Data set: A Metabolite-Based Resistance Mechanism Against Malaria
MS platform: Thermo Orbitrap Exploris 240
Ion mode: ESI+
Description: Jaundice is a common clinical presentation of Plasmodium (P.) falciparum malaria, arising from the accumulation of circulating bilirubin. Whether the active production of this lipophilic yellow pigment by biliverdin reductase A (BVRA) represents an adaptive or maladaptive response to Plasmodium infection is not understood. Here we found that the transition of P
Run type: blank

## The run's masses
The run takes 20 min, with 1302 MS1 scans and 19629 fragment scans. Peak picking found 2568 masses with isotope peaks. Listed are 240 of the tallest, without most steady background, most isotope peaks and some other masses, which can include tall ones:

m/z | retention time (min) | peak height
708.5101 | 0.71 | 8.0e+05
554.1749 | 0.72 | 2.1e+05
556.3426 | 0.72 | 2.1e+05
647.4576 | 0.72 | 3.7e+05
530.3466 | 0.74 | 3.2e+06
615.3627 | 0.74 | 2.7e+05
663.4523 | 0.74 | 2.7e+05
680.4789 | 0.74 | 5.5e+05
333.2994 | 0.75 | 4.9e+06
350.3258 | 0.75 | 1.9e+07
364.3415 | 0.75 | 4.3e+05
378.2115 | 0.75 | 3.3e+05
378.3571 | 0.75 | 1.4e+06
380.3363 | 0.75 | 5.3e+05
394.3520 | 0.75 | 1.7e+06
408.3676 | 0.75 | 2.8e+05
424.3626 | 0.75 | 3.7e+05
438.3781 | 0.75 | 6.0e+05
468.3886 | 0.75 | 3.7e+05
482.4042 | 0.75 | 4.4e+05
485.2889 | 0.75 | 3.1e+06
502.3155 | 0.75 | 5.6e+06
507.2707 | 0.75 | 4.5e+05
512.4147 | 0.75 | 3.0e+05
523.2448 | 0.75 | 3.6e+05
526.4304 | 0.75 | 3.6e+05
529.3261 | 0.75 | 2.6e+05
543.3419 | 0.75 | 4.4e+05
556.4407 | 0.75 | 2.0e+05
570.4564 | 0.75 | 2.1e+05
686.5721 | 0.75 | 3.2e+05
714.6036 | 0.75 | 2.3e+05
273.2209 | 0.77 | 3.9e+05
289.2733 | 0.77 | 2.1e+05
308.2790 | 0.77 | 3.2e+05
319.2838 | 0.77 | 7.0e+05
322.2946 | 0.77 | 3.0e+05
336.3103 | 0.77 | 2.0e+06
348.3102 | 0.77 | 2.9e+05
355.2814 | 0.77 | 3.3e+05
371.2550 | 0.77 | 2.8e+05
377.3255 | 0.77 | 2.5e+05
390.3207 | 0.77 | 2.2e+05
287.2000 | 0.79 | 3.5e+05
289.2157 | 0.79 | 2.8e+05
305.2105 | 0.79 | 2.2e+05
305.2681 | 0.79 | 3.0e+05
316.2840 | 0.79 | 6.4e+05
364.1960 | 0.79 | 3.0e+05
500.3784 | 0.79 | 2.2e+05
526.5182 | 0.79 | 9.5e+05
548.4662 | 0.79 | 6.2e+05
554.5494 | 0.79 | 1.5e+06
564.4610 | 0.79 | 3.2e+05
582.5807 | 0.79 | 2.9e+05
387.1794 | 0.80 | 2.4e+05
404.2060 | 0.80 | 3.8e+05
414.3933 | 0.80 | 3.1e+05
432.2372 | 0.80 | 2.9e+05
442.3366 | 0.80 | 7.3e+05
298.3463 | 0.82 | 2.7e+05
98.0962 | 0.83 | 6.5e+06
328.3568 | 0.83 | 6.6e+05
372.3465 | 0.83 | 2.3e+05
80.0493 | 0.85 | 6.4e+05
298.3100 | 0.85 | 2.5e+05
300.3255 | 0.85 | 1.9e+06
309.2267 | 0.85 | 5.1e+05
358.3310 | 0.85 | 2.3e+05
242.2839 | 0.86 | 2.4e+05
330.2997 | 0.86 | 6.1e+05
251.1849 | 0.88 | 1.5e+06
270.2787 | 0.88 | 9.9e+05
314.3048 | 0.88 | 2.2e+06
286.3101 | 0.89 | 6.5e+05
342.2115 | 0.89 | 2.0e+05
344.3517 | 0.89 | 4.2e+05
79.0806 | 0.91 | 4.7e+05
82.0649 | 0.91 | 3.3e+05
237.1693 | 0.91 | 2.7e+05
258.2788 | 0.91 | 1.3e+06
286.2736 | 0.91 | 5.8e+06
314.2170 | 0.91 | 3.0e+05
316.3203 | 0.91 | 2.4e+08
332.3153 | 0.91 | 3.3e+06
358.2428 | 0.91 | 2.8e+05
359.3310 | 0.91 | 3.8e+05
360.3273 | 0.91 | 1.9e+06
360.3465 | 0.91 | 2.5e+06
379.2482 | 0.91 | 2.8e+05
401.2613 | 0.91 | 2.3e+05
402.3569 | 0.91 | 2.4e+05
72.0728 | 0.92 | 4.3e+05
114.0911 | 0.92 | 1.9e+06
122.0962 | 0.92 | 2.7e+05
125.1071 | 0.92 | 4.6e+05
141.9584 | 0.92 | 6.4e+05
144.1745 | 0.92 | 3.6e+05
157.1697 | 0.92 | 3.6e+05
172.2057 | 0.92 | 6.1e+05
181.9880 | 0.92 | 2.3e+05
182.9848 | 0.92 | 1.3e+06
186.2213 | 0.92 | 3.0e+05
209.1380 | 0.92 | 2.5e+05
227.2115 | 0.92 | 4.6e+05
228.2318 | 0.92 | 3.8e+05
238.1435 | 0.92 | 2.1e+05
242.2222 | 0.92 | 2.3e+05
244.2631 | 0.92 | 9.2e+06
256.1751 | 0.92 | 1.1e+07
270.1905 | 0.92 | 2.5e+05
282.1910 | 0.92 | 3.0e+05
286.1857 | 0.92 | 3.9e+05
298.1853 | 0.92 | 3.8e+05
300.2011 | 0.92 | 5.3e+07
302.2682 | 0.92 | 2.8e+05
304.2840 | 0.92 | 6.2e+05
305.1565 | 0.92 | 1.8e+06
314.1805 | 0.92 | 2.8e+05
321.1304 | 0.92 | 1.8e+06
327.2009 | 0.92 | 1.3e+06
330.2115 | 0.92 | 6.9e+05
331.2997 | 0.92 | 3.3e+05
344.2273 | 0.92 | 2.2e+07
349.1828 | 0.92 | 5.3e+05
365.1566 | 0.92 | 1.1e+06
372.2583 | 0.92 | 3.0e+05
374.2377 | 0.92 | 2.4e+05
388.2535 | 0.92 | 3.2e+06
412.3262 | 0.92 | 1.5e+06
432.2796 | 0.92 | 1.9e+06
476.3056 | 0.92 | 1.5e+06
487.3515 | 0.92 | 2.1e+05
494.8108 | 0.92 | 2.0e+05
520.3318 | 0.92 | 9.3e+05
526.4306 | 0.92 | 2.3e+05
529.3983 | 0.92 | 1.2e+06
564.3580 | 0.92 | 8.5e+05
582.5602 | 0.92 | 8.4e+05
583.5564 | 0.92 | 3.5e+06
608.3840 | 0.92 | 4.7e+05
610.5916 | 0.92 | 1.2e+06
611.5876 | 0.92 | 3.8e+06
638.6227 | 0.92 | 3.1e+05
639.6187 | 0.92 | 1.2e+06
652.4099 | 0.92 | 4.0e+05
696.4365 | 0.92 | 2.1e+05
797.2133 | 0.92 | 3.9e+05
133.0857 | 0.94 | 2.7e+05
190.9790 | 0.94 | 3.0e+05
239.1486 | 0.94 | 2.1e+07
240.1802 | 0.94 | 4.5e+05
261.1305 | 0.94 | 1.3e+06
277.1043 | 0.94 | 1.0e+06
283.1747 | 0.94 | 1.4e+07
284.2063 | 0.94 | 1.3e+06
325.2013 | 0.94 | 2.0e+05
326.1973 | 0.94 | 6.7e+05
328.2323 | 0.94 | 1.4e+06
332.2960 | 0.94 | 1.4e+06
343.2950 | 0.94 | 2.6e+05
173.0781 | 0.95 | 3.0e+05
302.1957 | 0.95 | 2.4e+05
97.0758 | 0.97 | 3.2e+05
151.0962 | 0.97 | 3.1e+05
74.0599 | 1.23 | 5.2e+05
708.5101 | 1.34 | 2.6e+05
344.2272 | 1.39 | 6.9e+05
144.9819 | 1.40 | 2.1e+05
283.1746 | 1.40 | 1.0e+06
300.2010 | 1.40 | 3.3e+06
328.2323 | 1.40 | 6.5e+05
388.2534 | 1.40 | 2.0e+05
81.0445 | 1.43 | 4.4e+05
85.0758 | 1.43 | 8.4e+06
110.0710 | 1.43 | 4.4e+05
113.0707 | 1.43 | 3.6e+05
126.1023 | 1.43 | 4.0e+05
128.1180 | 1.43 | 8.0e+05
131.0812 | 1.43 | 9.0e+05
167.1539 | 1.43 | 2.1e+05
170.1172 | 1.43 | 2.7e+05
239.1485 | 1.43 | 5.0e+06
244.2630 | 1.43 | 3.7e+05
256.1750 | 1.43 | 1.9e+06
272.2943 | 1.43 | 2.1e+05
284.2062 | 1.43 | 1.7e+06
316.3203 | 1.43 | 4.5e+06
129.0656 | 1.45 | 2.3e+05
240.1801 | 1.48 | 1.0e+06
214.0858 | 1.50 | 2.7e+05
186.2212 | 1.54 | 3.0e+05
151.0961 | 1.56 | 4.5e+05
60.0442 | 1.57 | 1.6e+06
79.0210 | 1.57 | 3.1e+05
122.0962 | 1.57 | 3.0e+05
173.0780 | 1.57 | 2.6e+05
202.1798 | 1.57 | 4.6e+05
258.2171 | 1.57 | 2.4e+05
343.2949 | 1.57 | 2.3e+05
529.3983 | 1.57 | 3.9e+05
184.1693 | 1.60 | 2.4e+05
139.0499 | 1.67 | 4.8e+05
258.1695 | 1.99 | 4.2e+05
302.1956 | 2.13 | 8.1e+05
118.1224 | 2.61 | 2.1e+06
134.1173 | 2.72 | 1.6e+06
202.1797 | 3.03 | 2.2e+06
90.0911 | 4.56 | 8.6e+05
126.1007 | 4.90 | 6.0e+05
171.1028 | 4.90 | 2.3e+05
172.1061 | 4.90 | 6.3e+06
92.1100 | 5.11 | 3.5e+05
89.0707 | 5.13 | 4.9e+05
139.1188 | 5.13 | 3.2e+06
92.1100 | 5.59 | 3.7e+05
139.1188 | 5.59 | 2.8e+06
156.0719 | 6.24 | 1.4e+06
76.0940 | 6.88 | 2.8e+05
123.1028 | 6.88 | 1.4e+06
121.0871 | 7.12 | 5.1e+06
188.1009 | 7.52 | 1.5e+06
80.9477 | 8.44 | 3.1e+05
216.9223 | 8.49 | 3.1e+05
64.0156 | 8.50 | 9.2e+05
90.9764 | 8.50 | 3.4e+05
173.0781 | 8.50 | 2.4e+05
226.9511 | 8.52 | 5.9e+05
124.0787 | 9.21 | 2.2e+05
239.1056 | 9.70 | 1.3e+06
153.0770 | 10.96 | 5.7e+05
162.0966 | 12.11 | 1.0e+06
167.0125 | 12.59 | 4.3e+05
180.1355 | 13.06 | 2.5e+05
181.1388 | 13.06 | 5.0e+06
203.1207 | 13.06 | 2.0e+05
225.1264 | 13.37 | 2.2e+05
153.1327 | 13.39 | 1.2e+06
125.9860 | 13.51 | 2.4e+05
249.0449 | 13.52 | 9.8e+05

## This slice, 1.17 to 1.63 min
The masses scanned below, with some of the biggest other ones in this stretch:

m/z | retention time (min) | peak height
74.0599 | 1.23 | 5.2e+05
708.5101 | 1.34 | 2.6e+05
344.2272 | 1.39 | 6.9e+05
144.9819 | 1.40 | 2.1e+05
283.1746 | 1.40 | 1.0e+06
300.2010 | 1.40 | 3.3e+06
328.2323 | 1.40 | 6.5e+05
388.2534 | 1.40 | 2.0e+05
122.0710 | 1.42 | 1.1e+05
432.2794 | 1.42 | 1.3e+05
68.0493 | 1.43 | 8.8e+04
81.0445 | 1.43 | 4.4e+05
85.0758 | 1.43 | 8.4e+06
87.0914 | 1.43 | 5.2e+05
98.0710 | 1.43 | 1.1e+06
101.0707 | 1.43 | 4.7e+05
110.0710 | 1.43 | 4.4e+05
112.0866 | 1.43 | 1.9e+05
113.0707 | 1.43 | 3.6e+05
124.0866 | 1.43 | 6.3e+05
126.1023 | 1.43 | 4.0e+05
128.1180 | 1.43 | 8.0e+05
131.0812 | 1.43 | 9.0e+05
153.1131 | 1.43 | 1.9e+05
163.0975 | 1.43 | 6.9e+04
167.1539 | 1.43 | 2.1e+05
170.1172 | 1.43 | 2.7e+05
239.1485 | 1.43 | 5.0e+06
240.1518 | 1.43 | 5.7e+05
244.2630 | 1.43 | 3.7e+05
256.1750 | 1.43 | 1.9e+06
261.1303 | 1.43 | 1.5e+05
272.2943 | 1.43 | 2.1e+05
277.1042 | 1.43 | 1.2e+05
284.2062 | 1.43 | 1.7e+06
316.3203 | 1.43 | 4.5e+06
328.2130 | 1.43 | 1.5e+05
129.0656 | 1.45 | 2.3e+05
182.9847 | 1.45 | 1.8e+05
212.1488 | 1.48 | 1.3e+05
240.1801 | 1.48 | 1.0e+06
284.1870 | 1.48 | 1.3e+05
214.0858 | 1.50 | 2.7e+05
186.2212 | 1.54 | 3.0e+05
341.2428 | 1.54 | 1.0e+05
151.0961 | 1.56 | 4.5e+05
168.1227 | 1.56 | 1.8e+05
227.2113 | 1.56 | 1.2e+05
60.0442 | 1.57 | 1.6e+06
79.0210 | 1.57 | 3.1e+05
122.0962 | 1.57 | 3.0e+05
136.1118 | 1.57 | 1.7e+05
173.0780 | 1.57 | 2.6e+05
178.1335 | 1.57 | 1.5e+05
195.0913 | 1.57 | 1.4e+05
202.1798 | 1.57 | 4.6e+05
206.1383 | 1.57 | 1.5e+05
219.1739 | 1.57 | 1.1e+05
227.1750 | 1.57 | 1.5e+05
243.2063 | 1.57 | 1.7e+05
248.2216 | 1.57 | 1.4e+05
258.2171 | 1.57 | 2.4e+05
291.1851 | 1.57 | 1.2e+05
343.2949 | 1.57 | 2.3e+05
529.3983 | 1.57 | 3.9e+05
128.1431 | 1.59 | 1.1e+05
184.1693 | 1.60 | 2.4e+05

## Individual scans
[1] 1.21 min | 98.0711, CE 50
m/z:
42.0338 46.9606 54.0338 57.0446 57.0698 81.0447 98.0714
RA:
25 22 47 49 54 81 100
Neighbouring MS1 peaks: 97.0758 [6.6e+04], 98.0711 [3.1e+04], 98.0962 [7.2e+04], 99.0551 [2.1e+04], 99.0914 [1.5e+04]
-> Composition C4H8N3+; not identified further.
Assigned peaks:
42.0338: C2H4N+ loss of C2H4N2
54.0338: C3H4N+ loss of CH4N2
57.0446: C2H5N2+ loss of C2H3N
81.0447: C4H5N2+ loss of NH3
98.0714: C4H8N3+ (precursor)

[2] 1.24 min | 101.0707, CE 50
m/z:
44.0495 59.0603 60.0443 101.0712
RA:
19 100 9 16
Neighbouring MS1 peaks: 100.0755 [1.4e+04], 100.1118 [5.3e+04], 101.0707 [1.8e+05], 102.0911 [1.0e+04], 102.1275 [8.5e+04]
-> Composition C4H9N2O+; not identified further.
Assigned peaks:
44.0495: C2H6N+ loss of C2H3NO
59.0603: C2H7N2+ loss of C2H2O
60.0443: C2H6NO+ loss of C2H3N
101.0712: C4H9N2O+ (precursor)

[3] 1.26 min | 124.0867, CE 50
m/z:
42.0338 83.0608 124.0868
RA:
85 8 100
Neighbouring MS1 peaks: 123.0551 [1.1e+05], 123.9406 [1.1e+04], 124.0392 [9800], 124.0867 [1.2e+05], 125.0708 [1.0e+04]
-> Ion C6H10N3+, likely [M+H]+ of C6H9N3; structure open.
Chance of each structure for C6H9N3 [M+H]+:
43% 2,4,6-trimethyl-1,3,5-triazine, Cc1nc(C)nc(C)n1
10% 3,3'-Iminobispropanenitrile, N#CCCNCCC#N
3% 2,5-dimethylpyrimidin-4-amine, Cc1ncc(C)c(N)n1
44% none of these
Assigned peaks:
42.0338: C2H4N+ loss of C4H6N2
83.0608: C4H7N2+ loss of C2H3N
124.0868: C6H10N3+ (precursor)

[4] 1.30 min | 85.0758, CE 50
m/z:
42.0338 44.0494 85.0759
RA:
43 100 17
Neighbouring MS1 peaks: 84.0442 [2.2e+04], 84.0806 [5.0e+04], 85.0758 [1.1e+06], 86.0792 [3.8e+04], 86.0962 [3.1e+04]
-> Composition C4H9N2+; not identified further.
Assigned peaks:
42.0338: C2H4N+ loss of C2H5N
44.0494: C2H6N+ loss of C2H3N
85.0759: C4H9N2+ (precursor)

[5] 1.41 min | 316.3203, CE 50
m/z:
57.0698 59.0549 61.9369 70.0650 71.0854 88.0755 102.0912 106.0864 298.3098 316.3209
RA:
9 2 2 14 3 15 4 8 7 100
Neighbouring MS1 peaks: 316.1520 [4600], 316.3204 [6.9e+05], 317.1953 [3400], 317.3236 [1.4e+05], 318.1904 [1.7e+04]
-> Composition C19H42NO2+; not identified further.
Assigned peaks:
57.0698: C4H9+
71.0854: C5H11+
298.3098: C19H40NO+ loss of H2O
316.3209: C19H42NO2+ (precursor)

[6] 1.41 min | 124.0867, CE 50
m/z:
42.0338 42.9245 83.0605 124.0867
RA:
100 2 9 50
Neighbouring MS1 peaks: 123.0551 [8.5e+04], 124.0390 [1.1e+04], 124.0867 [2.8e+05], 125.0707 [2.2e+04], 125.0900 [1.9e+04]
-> Composition C6H10N3+; not identified further.
Chance of each structure for C6H9N3 [M+H]+:
26% 3,3'-Iminobispropanenitrile, N#CCCNCCC#N
5% 2-amino-4,6-dimethylpyrimidine, Cc1cc(C)nc(N)n1
69% none of these
Assigned peaks:
42.0338: C2H4N+ loss of C4H6N2
83.0605: C4H7N2+ loss of C2H3N
124.0867: C6H10N3+ (precursor)

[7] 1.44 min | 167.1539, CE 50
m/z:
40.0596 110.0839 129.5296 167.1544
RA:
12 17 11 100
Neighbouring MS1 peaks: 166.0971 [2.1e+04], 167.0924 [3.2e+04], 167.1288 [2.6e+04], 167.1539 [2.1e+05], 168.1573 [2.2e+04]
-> Composition C10H19N2+; not identified further. A better scan would help confirm this.

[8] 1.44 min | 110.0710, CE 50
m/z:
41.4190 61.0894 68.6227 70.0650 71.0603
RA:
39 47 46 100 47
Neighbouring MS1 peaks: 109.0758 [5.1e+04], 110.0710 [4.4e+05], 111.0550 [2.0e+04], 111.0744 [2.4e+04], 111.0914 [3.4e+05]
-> Composition C5H8N3+; not identified further.
Assigned peaks:
70.0650: C4H8N+ loss of CN2
71.0603: C3H7N2+ loss of C2HN

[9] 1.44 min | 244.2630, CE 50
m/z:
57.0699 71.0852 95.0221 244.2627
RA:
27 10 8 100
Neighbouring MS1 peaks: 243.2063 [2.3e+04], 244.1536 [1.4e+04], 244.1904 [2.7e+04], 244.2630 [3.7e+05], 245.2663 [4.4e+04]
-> Composition C15H34NO+; not identified further.
Assigned peaks:
57.0699: C4H9+ loss of C11H25NO
71.0852: C5H11+ loss of C10H23NO
244.2627: C15H34NO+ (precursor)

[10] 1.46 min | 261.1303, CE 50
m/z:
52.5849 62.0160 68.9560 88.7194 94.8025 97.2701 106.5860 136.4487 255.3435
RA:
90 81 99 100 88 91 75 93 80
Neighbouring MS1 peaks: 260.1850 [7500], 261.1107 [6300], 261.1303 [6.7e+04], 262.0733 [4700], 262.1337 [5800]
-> Composition C10H22NaO6+; not identified further. Another ion of the same compound would help confirm this. Much of the strong signal is not assigned to this ion.

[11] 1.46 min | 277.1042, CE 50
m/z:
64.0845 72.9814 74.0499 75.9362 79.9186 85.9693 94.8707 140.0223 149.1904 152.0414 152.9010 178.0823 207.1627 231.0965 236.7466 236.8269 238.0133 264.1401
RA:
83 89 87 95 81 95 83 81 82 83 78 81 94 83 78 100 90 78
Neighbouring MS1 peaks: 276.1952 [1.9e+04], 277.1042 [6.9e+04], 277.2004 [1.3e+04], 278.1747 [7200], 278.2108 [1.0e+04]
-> Appears at about the same time as scan 10, and together they fit one molecule, C10H22O6, as [M+Na]+ there and [M+K]+ here. That would make the ion C10H22KO6+.

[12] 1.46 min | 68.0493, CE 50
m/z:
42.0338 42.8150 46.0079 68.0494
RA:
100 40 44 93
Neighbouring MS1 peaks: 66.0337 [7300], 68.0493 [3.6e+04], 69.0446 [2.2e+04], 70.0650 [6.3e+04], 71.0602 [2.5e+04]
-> Composition C4H6N+; not identified further. Possibly formed in the source.
Assigned peaks:
42.0338: C2H4N+ loss of C2H2
68.0494: C4H6N+ (precursor)

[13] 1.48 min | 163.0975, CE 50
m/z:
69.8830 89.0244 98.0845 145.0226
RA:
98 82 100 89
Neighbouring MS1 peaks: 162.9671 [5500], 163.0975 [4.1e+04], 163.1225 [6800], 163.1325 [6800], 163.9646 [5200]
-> Composition C8H11N4+; not identified further. Another ion of the same compound would help confirm this. Much of the strong signal is not assigned to this ion.

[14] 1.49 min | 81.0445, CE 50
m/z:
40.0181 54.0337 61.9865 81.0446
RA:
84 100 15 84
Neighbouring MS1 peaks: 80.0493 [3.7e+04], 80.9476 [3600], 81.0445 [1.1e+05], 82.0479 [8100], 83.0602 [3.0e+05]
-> Composition C4H5N2+; not identified further.
Assigned peaks:
40.0181: C2H2N+ loss of C2H3N
54.0337: C3H4N+ loss of HCN
81.0446: C4H5N2+ (precursor)

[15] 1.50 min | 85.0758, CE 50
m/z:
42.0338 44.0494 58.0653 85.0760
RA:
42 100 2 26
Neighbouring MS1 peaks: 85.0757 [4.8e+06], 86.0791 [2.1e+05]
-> Composition C4H9N2+; not identified further.
Assigned peaks:
42.0338: C2H4N+ loss of C2H5N
44.0494: C2H6N+ loss of C2H3N
85.0760: C4H9N2+ (precursor)

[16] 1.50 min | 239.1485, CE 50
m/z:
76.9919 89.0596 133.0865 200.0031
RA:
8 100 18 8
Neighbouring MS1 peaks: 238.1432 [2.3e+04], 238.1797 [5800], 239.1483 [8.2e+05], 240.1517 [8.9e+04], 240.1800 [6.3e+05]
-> Elutes with scan 10, and together they fit one molecule, C10H22O6, as [M+Na]+ there and [M+H]+ here. The ion is then C10H23O6+.
Chance of each structure for C10H22O6 [M+H]+:
37% pentaethylene glycol, OCCOCCOCCOCCOCCO
63% none of these
Assigned peaks:
89.0596: C4H9O2+ loss of C6H14O4
133.0865: C6H13O3+ loss of C4H10O3

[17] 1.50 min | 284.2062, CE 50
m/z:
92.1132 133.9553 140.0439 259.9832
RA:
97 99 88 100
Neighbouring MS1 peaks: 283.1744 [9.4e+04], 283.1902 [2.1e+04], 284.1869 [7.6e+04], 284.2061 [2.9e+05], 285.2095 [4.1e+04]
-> Composition C12H30NO6+; not identified further. A better scan would help confirm this. Much of the strong signal is not assigned to this ion.

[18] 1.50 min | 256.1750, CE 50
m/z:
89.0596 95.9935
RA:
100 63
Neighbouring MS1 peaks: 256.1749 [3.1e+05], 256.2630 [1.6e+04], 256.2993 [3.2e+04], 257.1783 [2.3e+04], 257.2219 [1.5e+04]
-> Appears at about the same time as scan 10, and the two masses fit one molecule, C10H22O6, as [M+Na]+ there and [M+NH4]+ here. That would make the ion C10H26NO6+.
Assigned peaks:
89.0596: C4H9O2+

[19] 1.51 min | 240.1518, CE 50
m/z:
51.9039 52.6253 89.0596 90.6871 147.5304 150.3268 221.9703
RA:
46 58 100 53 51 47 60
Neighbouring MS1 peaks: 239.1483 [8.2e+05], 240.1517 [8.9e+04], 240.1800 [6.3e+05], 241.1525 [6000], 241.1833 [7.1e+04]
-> Composition C10H23O6+; not identified further. The selected precursor is its M+1 isotope peak. The spectrum may be mixed.

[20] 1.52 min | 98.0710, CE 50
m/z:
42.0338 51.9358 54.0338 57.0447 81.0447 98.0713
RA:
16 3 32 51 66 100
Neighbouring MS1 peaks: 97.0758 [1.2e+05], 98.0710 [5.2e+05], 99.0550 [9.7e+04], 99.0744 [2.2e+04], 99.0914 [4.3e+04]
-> Composition C4H8N3+; not identified further.
Assigned peaks:
42.0338: C2H4N+ loss of C2H4N2
54.0338: C3H4N+ loss of CH4N2
57.0447: C2H5N2+ loss of C2H3N
81.0447: C4H5N2+ loss of NH3
98.0713: C4H8N3+ (precursor)

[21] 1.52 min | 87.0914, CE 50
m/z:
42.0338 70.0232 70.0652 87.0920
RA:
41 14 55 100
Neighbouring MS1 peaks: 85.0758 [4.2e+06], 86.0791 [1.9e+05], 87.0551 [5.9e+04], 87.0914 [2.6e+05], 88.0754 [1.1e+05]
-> Composition C4H11N2+; not identified further.
Assigned peaks:
42.0338: C2H4N+ loss of C2H7N
70.0652: C4H8N+ loss of NH3
87.0920: C4H11N2+ (precursor)

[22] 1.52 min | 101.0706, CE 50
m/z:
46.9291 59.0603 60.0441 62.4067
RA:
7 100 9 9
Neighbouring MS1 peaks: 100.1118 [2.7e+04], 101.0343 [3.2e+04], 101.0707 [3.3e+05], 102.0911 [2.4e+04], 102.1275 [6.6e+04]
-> Composition C4H9N2O+; not identified further.
Assigned peaks:
59.0603: C2H7N2+ loss of C2H2O
60.0441: C2H6NO+ loss of C2H3N

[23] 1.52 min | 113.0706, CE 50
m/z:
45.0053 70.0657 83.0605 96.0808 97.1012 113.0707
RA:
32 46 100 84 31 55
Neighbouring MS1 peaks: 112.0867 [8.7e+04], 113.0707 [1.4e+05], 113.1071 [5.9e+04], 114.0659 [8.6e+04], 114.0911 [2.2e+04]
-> Composition C5H9N2O+; not identified further.

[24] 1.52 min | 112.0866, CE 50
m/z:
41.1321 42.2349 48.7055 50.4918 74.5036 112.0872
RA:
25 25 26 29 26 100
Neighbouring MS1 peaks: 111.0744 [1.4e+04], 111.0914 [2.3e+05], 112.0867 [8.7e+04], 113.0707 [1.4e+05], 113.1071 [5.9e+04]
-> Composition C5H10N3+; not identified further. Possibly formed in the source. Much of the strong signal is not assigned to this ion.

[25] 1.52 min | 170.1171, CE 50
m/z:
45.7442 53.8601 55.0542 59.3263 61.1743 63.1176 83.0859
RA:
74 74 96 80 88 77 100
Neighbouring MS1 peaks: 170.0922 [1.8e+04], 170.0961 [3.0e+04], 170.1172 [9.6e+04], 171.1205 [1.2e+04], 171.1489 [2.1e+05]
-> Composition C9H16NO2+; not identified further. Much of the strong signal is not assigned to this ion.

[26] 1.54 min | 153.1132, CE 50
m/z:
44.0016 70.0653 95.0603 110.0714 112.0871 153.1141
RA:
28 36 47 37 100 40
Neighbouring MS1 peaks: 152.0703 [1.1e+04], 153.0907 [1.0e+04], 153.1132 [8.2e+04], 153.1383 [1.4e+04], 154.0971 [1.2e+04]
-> Composition C7H13N4+; not identified further.
Assigned peaks:
70.0653: C4H8N+ loss of C3H5N3
95.0603: C5H7N2+ loss of C2H6N2
110.0714: C5H8N3+ loss of C2H5N
112.0871: C5H10N3+ loss of C2H3N
153.1141: C7H13N4+ (precursor)

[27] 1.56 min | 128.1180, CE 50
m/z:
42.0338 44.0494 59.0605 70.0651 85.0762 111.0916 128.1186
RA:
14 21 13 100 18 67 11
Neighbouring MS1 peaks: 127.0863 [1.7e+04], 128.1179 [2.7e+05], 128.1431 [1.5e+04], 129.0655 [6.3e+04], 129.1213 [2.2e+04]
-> Ion C6H14N3+, likely [M+H]+ of C6H13N3; structure open.
Assigned peaks:
42.0338: C2H4N+ loss of C4H10N2
44.0494: C2H6N+ loss of C4H8N2
59.0605: C2H7N2+ loss of C4H7N
70.0651: C4H8N+ loss of C2H6N2
85.0762: C4H9N2+ loss of C2H5N
111.0916: C6H11N2+ loss of NH3
128.1186: C6H14N3+ (precursor)

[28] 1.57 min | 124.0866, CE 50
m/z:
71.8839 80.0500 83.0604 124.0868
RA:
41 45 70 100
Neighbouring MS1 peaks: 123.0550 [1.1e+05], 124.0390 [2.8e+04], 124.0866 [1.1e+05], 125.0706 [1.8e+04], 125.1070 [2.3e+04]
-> Composition C6H10N3+; not identified further.
Assigned peaks:
80.0500: C5H6N+ loss of CH4N2
83.0604: C4H7N2+ loss of C2H3N
124.0868: C6H10N3+ (precursor)

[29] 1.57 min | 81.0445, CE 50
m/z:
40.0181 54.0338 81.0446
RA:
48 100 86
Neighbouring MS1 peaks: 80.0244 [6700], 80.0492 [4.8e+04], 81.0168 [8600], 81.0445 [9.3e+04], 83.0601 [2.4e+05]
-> Composition C4H5N2+; not identified further.
Assigned peaks:
40.0181: C2H2N+ loss of C2H3N
54.0338: C3H4N+ loss of HCN
81.0446: C4H5N2+ (precursor)

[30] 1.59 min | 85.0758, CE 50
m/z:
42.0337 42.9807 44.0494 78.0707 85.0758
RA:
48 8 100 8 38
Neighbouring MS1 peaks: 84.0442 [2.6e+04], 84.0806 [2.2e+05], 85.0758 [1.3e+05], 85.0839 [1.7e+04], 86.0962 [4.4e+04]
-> Composition C4H9N2+; not identified further.
Assigned peaks:
42.0337: C2H4N+ loss of C2H5N
44.0494: C2H6N+ loss of C2H3N
85.0758: C4H9N2+ (precursor)

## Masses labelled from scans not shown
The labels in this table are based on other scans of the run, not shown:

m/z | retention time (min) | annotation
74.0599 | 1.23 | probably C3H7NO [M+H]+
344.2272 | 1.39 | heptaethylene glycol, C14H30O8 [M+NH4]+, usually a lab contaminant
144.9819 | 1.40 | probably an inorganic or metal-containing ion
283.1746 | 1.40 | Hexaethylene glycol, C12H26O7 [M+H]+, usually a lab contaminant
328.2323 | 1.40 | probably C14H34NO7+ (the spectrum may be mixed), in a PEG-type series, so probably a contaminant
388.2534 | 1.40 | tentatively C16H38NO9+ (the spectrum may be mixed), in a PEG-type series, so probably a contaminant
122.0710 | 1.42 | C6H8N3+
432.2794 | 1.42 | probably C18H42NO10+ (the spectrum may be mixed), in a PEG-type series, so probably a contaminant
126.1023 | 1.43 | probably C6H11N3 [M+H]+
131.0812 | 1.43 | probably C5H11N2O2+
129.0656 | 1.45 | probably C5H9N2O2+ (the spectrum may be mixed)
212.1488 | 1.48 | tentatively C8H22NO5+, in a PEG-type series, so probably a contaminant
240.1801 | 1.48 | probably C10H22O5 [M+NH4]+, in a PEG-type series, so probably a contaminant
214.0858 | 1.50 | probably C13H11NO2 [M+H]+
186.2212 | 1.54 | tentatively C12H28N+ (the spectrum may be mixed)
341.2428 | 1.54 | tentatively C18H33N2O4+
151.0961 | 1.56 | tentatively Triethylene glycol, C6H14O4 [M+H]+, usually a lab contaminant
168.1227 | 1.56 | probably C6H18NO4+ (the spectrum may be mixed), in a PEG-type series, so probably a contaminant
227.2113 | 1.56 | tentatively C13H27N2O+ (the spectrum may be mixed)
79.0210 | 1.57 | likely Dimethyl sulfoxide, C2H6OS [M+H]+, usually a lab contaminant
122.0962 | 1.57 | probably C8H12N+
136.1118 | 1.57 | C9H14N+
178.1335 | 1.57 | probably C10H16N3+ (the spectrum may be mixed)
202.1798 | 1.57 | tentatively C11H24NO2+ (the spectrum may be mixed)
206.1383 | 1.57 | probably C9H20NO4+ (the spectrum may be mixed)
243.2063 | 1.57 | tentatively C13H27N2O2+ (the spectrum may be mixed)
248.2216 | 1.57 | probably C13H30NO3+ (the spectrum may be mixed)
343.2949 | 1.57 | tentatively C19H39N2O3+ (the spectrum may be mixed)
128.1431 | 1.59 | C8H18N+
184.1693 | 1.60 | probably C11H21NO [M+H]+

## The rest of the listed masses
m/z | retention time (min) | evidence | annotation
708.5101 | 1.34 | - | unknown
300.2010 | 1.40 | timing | probably [M+NH4]+ of the molecule that gives 283.1746 (Hexaethylene glycol), usually a lab contaminant
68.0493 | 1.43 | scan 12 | probably C4H6N+
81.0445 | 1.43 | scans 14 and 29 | C4H5N2+
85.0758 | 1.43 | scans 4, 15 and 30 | C4H9N2+
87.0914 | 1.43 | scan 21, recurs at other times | C4H11N2+ (perhaps background, or a peak's tail)
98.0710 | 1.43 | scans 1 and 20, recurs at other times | C4H8N3+ (perhaps background, or a peak's tail)
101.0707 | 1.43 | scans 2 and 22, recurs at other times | C4H9N2O+ (perhaps background, or a peak's tail)
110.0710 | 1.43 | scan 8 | C5H8N3+
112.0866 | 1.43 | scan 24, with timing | C5H10N3+, probably an in-source fragment of the molecule that gives 153.1131 (C7H13N4+)
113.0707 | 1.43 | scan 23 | probably C5H9N2O+
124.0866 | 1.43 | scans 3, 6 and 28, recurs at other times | probably C6H9N3 [M+H]+ (perhaps background, or a peak's tail)
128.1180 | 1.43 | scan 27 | probably C6H13N3 [M+H]+
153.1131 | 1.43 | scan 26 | C7H13N4+
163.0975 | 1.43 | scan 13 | probably C8H11N4+ (the spectrum may be mixed)
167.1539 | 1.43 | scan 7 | probably C10H19N2+
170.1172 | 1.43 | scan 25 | probably C9H16NO2+ (the spectrum may be mixed)
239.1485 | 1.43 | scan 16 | probably C10H22O6 [M+H]+
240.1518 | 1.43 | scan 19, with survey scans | probably an isotope peak of 239.1485
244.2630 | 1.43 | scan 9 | C15H34NO+
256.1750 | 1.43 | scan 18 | probably C10H22O6 [M+NH4]+, in a PEG-type series, so probably a contaminant
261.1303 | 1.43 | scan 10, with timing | probably [M+Na]+ of the molecule that gives 239.1485 (C10H22O6)
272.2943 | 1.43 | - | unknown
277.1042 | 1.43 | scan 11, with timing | probably [M+K]+ of the molecule that gives 239.1485 (C10H22O6)
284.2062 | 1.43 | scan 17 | probably C12H30NO6+ (the spectrum may be mixed), in a PEG-type series, so probably a contaminant
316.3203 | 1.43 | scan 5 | C19H42NO2+
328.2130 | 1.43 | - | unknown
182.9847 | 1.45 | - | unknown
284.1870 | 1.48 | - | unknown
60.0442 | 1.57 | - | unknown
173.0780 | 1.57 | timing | probably [M+Na]+ of the molecule that gives 151.0961 (tentatively Triethylene glycol), usually a lab contaminant
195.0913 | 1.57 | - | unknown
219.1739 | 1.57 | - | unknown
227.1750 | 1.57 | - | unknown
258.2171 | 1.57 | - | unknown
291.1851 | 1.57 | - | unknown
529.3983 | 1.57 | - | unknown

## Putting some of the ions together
- At 1.40 min, 2 masses probably come from one molecule, Hexaethylene glycol (C12H26O7), usually a lab contaminant: 283.1746 [M+H]+ and 300.2010 [M+NH4]+.
- At 1.43 min, 3 masses probably come from one molecule, C10H22O6: 239.1485 [M+H]+, 261.1303 [M+Na]+ and 277.1042 [M+K]+.
- At 1.56 min, 2 masses probably come from one molecule, tentatively Triethylene glycol (C6H14O4), usually a lab contaminant: 151.0961 [M+H]+ and 173.0780 [M+Na]+.